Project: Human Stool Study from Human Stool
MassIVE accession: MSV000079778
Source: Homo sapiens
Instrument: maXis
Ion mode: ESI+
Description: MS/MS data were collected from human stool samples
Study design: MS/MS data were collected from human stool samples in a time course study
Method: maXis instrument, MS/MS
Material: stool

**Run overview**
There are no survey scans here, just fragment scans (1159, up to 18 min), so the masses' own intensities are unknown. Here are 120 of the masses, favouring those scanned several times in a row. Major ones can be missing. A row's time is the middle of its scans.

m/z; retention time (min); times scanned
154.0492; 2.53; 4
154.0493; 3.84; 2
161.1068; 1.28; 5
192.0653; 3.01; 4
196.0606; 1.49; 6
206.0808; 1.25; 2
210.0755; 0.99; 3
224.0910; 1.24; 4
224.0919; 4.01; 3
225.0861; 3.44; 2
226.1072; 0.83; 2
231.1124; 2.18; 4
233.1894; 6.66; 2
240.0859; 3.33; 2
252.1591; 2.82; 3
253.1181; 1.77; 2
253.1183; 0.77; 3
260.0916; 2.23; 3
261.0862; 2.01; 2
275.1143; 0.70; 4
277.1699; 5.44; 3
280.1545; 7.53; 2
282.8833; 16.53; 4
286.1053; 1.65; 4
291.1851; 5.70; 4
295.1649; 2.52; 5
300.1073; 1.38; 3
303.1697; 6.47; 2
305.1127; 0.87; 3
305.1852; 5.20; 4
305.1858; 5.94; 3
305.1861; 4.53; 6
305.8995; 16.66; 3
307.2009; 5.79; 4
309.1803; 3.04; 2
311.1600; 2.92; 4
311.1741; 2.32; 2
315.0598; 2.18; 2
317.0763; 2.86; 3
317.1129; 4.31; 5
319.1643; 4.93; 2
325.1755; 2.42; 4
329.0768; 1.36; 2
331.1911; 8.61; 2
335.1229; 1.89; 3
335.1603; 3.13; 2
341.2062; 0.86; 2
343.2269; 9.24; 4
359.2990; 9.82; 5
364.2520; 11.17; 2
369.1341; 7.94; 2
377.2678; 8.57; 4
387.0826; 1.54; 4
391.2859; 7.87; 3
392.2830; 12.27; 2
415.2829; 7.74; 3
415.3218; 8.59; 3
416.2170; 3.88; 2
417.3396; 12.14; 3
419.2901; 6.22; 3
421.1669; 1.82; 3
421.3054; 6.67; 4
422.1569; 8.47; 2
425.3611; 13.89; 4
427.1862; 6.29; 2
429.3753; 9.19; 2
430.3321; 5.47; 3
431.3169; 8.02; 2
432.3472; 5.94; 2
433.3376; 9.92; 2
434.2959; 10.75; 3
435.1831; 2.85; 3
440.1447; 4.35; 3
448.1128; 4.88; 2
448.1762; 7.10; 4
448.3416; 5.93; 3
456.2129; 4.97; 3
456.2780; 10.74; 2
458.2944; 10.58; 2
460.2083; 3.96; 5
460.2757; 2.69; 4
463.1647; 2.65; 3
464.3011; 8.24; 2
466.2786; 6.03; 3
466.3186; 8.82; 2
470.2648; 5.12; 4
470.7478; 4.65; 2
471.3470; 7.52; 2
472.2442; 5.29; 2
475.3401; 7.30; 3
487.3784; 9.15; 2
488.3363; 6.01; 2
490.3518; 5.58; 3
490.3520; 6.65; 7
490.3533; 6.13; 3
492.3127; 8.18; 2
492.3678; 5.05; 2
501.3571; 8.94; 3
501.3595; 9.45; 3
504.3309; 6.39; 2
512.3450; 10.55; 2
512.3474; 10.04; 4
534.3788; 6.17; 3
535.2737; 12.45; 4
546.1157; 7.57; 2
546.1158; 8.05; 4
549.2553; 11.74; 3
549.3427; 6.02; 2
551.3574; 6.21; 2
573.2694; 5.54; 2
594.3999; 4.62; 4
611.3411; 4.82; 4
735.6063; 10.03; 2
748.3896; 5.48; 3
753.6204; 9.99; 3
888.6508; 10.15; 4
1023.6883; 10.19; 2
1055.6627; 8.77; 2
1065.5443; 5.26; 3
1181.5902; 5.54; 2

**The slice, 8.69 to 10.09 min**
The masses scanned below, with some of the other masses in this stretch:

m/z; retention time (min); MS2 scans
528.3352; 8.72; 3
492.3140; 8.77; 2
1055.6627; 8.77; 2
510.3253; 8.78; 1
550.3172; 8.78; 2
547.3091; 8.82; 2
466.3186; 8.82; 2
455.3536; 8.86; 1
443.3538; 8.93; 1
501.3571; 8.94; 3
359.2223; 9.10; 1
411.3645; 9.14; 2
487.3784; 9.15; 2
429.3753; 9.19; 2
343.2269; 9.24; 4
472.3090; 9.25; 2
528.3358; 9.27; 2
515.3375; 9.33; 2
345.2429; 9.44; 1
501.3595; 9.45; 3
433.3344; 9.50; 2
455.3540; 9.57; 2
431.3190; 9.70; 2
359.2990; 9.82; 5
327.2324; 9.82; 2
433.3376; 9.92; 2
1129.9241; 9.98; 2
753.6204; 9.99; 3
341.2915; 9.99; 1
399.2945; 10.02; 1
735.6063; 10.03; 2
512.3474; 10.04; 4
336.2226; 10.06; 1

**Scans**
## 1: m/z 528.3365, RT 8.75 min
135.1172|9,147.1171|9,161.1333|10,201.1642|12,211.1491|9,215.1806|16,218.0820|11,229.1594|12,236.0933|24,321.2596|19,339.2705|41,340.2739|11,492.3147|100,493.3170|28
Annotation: Composition C31H46NO6+; not identified further.

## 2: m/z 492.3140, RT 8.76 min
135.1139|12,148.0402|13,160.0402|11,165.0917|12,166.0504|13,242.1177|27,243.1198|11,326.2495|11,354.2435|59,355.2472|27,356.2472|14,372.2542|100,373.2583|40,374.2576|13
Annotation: Best ion formula, uncertain: C28H46NO4S+. Another ion of the same compound would help confirm this.
Annotated peaks: 148.0402 C8H6NO2+; 160.0402 C9H6NO2+; 165.0917 C10H13O2+; 166.0504 C8H8NO3+; 242.1177 C15H16NO2+

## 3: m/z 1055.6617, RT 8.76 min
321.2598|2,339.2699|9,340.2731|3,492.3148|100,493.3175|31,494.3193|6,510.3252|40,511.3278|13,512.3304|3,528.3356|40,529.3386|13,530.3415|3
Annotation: Composition C62H91N2O12+; not identified further.
Annotated peaks: 339.2699 C24H35O+; 492.3148 C24H46NO9+; 510.3252 C24H48NO10+

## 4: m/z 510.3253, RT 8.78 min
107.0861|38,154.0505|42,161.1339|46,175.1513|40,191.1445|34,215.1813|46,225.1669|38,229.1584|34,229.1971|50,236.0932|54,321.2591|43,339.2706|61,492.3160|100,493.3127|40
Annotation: Composition C28H48NO5S+; not identified further. Likely class: Steroids and steroid derivatives.
Annotated peaks: 107.0861 C8H11+; 154.0505 C7H8NO3+; 175.1513 C10H23S+; 215.1813 C13H27S+; 225.1669 C14H25S+; 229.1584 C16H21O+; 229.1971 C14H29S+; 321.2591 C21H37S+; 339.2706 C21H39OS+; 492.3160 C28H46NO4S+

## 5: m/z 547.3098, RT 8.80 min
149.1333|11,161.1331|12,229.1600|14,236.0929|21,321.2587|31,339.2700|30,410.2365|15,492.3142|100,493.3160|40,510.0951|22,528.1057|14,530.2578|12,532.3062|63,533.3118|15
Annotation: Small ions: 161.1331 C12H17+, 149.1333 C11H17+.

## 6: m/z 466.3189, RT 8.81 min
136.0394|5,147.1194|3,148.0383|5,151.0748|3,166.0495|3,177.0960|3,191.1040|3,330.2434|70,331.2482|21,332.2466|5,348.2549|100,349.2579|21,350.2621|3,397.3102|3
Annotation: Likely formula C26H43NO6 ([M+H]+, ion C26H44NO6+). Likely class: Benzene and substituted derivatives.
Annotated peaks: 136.0394 C7H6NO2+; 148.0383 C8H6NO2+; 330.2434 C21H32NO2+; 348.2549 C21H34NO3+

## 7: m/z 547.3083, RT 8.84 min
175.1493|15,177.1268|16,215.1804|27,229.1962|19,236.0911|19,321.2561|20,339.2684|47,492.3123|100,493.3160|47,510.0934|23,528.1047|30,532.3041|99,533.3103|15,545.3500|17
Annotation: Unknown.

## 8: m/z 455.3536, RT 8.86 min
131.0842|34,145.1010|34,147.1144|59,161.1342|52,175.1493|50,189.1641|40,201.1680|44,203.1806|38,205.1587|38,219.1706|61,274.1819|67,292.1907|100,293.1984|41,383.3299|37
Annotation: Composition C30H47O3+; not identified further. Much of the strong signal is not assigned to this ion.

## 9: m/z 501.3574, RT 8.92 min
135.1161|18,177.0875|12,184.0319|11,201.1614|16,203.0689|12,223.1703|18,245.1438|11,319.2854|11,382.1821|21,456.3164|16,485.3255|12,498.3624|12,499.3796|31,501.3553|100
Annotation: Best ion formula, uncertain: C31H49O5+. This scan alone may not settle the call.

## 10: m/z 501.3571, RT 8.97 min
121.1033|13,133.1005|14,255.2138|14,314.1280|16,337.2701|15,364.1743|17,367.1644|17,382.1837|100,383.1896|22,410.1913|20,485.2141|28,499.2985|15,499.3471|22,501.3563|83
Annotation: Best ion formula, uncertain: C31H49O5+. Much of the strong signal is not assigned to this ion.

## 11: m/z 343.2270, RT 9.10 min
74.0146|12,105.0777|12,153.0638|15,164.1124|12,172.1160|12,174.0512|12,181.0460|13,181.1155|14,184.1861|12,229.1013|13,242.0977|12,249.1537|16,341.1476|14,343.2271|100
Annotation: Best ion formula, uncertain: C22H31O3+. The call may need more than this one scan. Much of the strong signal is not assigned to this ion.

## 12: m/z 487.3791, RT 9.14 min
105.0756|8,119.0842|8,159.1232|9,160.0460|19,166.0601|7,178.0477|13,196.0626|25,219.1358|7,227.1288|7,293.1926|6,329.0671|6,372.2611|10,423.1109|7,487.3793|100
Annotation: Small ions: 159.1232 C6H15N4O+.

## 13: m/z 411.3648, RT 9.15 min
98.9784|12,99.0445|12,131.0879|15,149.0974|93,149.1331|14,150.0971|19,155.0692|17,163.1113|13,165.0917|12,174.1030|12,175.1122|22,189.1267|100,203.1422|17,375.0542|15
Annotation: Best ion formula, uncertain: C29H47O+. This scan alone may not settle the call.

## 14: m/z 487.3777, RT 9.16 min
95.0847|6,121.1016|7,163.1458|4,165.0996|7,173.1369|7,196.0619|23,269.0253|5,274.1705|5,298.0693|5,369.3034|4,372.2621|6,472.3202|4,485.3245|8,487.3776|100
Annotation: Small ions: 121.1016 C9H13+.

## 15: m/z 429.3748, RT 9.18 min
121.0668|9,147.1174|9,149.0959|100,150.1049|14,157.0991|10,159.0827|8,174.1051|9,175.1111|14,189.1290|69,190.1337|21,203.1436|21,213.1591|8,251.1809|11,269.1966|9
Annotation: Best ion formula, uncertain: C29H49O2+. This scan alone may not settle the call.
Annotated peaks: 147.1174 C11H15+; 149.0959 C10H13O+; 150.1049 C10H14O+•; 175.1111 C12H15O+; 203.1436 C14H19O+

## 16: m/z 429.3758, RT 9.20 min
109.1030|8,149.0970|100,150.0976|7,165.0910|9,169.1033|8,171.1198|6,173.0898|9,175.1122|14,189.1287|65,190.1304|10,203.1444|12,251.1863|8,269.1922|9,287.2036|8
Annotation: Best ion formula, uncertain: C29H49O2+. This scan alone may not settle the call.
Annotated peaks: 149.0970 C10H13O+; 165.0910 C10H13O2+; 175.1122 C12H15O+

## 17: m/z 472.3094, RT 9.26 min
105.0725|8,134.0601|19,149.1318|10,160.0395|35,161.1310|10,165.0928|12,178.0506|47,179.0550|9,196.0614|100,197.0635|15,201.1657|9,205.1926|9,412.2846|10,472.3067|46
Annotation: Small ions: 149.1318 C11H17+.

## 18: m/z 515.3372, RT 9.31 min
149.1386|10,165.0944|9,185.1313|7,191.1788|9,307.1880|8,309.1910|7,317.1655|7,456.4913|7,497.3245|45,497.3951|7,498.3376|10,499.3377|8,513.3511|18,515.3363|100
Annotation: Best ion formula, uncertain: C29H48NaO6+. This scan alone may not settle the call.

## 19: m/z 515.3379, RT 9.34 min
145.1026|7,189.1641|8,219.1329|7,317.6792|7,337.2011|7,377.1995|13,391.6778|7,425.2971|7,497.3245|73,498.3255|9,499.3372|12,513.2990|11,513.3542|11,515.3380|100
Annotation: Best ion formula, uncertain: C29H48NaO6+. This scan alone may not settle the call.
Annotated peaks: 189.1641 C14H21+; 337.2011 C19H29O5+; 497.3245 C29H46NaO5+; 515.3380 precursor

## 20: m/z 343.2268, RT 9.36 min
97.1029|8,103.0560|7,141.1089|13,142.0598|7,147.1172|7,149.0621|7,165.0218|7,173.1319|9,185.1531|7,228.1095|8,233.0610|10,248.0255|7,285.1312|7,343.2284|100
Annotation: Best ion formula, uncertain: C22H31O3+.

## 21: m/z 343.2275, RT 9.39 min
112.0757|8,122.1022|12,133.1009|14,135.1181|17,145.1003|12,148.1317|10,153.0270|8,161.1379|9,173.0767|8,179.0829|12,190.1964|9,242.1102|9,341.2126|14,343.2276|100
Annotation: Composition C22H31O3+; not identified further.

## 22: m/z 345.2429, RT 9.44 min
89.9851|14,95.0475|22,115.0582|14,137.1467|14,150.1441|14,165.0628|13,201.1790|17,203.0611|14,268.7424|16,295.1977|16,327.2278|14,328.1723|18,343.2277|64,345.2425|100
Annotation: Best ion formula, uncertain: C22H33O3+. Much of the strong signal is not assigned to this ion.

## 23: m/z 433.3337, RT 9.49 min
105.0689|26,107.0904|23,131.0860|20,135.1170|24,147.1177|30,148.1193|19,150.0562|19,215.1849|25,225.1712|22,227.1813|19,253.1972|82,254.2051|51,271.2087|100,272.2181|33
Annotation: Best ion formula, uncertain: C27H45O4+. Much of the strong signal is not assigned to this ion.

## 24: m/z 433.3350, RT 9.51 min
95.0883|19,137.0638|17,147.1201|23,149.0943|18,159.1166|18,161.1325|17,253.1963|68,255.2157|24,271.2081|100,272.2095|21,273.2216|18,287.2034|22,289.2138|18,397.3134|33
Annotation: Best ion formula, uncertain: C27H45O4+. This scan alone may not settle the call. Much of the strong signal is not assigned to this ion.

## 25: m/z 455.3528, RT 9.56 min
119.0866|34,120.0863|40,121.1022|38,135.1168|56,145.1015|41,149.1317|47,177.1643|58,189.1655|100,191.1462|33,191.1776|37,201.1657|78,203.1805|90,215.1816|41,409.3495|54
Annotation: Composition C30H47O3+; not identified further. This scan alone may not settle the call.

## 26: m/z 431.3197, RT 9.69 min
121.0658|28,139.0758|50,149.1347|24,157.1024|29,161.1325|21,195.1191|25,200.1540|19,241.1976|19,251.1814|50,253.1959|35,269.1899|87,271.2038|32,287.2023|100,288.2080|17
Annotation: Likely Ruscogenin, CC1CCC2(OC1)OC1CC3C4CC=C5CC(O)CC(O)C5(C)C4CCC3(C)C1C2C or a close isomer (C27H42O4, [M+H]+).
Annotated peaks: 121.0658 C8H9O+; 139.0758 C8H11O2+; 161.1325 C12H17+; 253.1959 C19H25+; 269.1899 C19H25O+; 271.2038 C19H27O+; 287.2023 C19H27O2+
Ranked candidates for C27H42O4 [M+H]+: Ruscogenin, CC1CCC2(OC1)OC1CC3C4CC=C5CC(O)CC(O)C5(C)C4CCC3(C)C1C2C 0.48; Yuccagenin, CC1CCC2(OC1)OC1CC3C4CC=C5CC(O)C(O)CC5(C)C4CCC3(C)C1C2C 0.25; CC1CCC2(OC1)OC1CC3C4CC=C5CC(OO)CCC5(C)C4CCC3(C)C1C2C 0.03; something else 0.24

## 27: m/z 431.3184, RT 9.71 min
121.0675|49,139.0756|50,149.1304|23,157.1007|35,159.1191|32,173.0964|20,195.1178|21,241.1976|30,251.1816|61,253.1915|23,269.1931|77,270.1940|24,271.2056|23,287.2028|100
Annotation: Best ion formula, uncertain: C27H43O4+. This scan alone may not settle the call. Much of the strong signal is not assigned to this ion.

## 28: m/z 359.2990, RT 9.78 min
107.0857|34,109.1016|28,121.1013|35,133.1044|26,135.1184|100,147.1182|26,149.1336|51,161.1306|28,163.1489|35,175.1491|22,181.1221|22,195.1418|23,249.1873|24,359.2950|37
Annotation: Small ions: 121.1013 C9H13+, 109.1016 C8H13+, 107.0857 C8H11+.

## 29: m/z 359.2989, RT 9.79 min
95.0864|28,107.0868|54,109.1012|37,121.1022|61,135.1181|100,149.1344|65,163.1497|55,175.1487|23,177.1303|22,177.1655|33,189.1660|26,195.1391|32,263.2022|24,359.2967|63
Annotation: Small ions: 121.1022 C9H13+, 109.1012 C8H13+, 95.0864 C7H11+.

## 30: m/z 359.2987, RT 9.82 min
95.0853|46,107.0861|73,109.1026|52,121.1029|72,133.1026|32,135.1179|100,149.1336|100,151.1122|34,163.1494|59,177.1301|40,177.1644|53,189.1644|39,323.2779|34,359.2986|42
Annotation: Losses from the precursor: 2 H2O to 323.2779. Small ions: 151.1122 C10H15O+, 135.1179 C10H15+, 107.0861 C8H11+, 95.0853 C7H11+.

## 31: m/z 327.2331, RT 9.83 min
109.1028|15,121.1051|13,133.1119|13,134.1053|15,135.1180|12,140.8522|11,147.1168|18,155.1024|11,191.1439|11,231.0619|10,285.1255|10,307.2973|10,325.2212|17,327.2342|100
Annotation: Best ion formula, uncertain: C22H31O2+.

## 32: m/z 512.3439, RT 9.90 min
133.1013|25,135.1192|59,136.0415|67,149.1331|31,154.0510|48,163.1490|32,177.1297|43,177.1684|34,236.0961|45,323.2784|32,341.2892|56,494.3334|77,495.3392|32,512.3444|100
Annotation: Losses from the precursor: H2O to 494.3334. Small ions: 163.1490 C12H19+, 149.1331 C11H17+, 133.1013 C10H13+.

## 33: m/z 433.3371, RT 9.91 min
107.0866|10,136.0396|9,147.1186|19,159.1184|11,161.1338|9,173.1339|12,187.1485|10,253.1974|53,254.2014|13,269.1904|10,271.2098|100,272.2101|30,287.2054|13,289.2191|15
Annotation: Small ions: 107.0866 C8H11+.

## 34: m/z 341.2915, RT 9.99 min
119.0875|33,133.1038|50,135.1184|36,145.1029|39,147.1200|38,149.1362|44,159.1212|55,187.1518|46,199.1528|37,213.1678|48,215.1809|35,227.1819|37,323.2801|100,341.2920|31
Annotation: Losses from the precursor: H2O to 323.2801.

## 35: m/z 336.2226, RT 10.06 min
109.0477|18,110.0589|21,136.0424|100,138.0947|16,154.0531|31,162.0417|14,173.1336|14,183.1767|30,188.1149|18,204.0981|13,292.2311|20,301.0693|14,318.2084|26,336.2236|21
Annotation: Losses from the precursor: CO2 to 292.2311.

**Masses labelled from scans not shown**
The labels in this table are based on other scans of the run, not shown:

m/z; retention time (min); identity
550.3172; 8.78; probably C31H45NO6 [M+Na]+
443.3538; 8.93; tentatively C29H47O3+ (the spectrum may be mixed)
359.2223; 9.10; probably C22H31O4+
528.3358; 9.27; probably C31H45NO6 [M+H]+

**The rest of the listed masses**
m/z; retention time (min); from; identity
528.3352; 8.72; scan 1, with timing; probably [M+H]+ of the molecule that gives 550.3172 (C31H45NO6)
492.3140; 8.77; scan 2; tentatively C28H46NO4S+
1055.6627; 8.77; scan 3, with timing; probably [2M+H]+ of the molecule that gives 550.3172 (C31H45NO6)
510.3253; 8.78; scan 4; C28H48NO5S+
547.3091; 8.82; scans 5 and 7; unknown
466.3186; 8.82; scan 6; probably C26H43NO6 [M+H]+
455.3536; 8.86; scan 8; probably C30H47O3+ (the spectrum may be mixed)
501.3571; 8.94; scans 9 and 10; tentatively C31H49O5+
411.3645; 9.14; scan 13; tentatively C29H47O+
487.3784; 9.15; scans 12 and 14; unknown
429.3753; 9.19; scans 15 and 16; tentatively C29H49O2+
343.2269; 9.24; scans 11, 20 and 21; tentatively C22H31O3+ (the spectrum may be mixed)
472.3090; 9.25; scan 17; unknown
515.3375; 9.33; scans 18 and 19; tentatively C29H48NaO6+
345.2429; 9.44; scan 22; tentatively C22H33O3+ (the spectrum may be mixed)
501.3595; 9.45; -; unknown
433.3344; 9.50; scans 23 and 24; tentatively C27H45O4+ (the spectrum may be mixed)
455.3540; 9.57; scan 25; probably C30H47O3+
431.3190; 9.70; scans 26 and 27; likely Ruscogenin or an isomer, C27H42O4 [M+H]+
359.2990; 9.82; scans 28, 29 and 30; unknown
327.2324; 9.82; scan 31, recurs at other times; tentatively C22H31O2+ (perhaps background, or a peak's tail)
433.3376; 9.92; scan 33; unknown
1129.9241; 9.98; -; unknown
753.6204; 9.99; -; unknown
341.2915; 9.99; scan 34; unknown
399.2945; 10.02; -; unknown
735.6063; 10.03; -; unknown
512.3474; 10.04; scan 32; unknown
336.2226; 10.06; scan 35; unknown

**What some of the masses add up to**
- At 8.78 min, 3 masses probably come from one molecule, C31H45NO6: 550.3172 [M+Na]+, 528.3352 [M+H]+ and 1055.6627 [2M+H]+.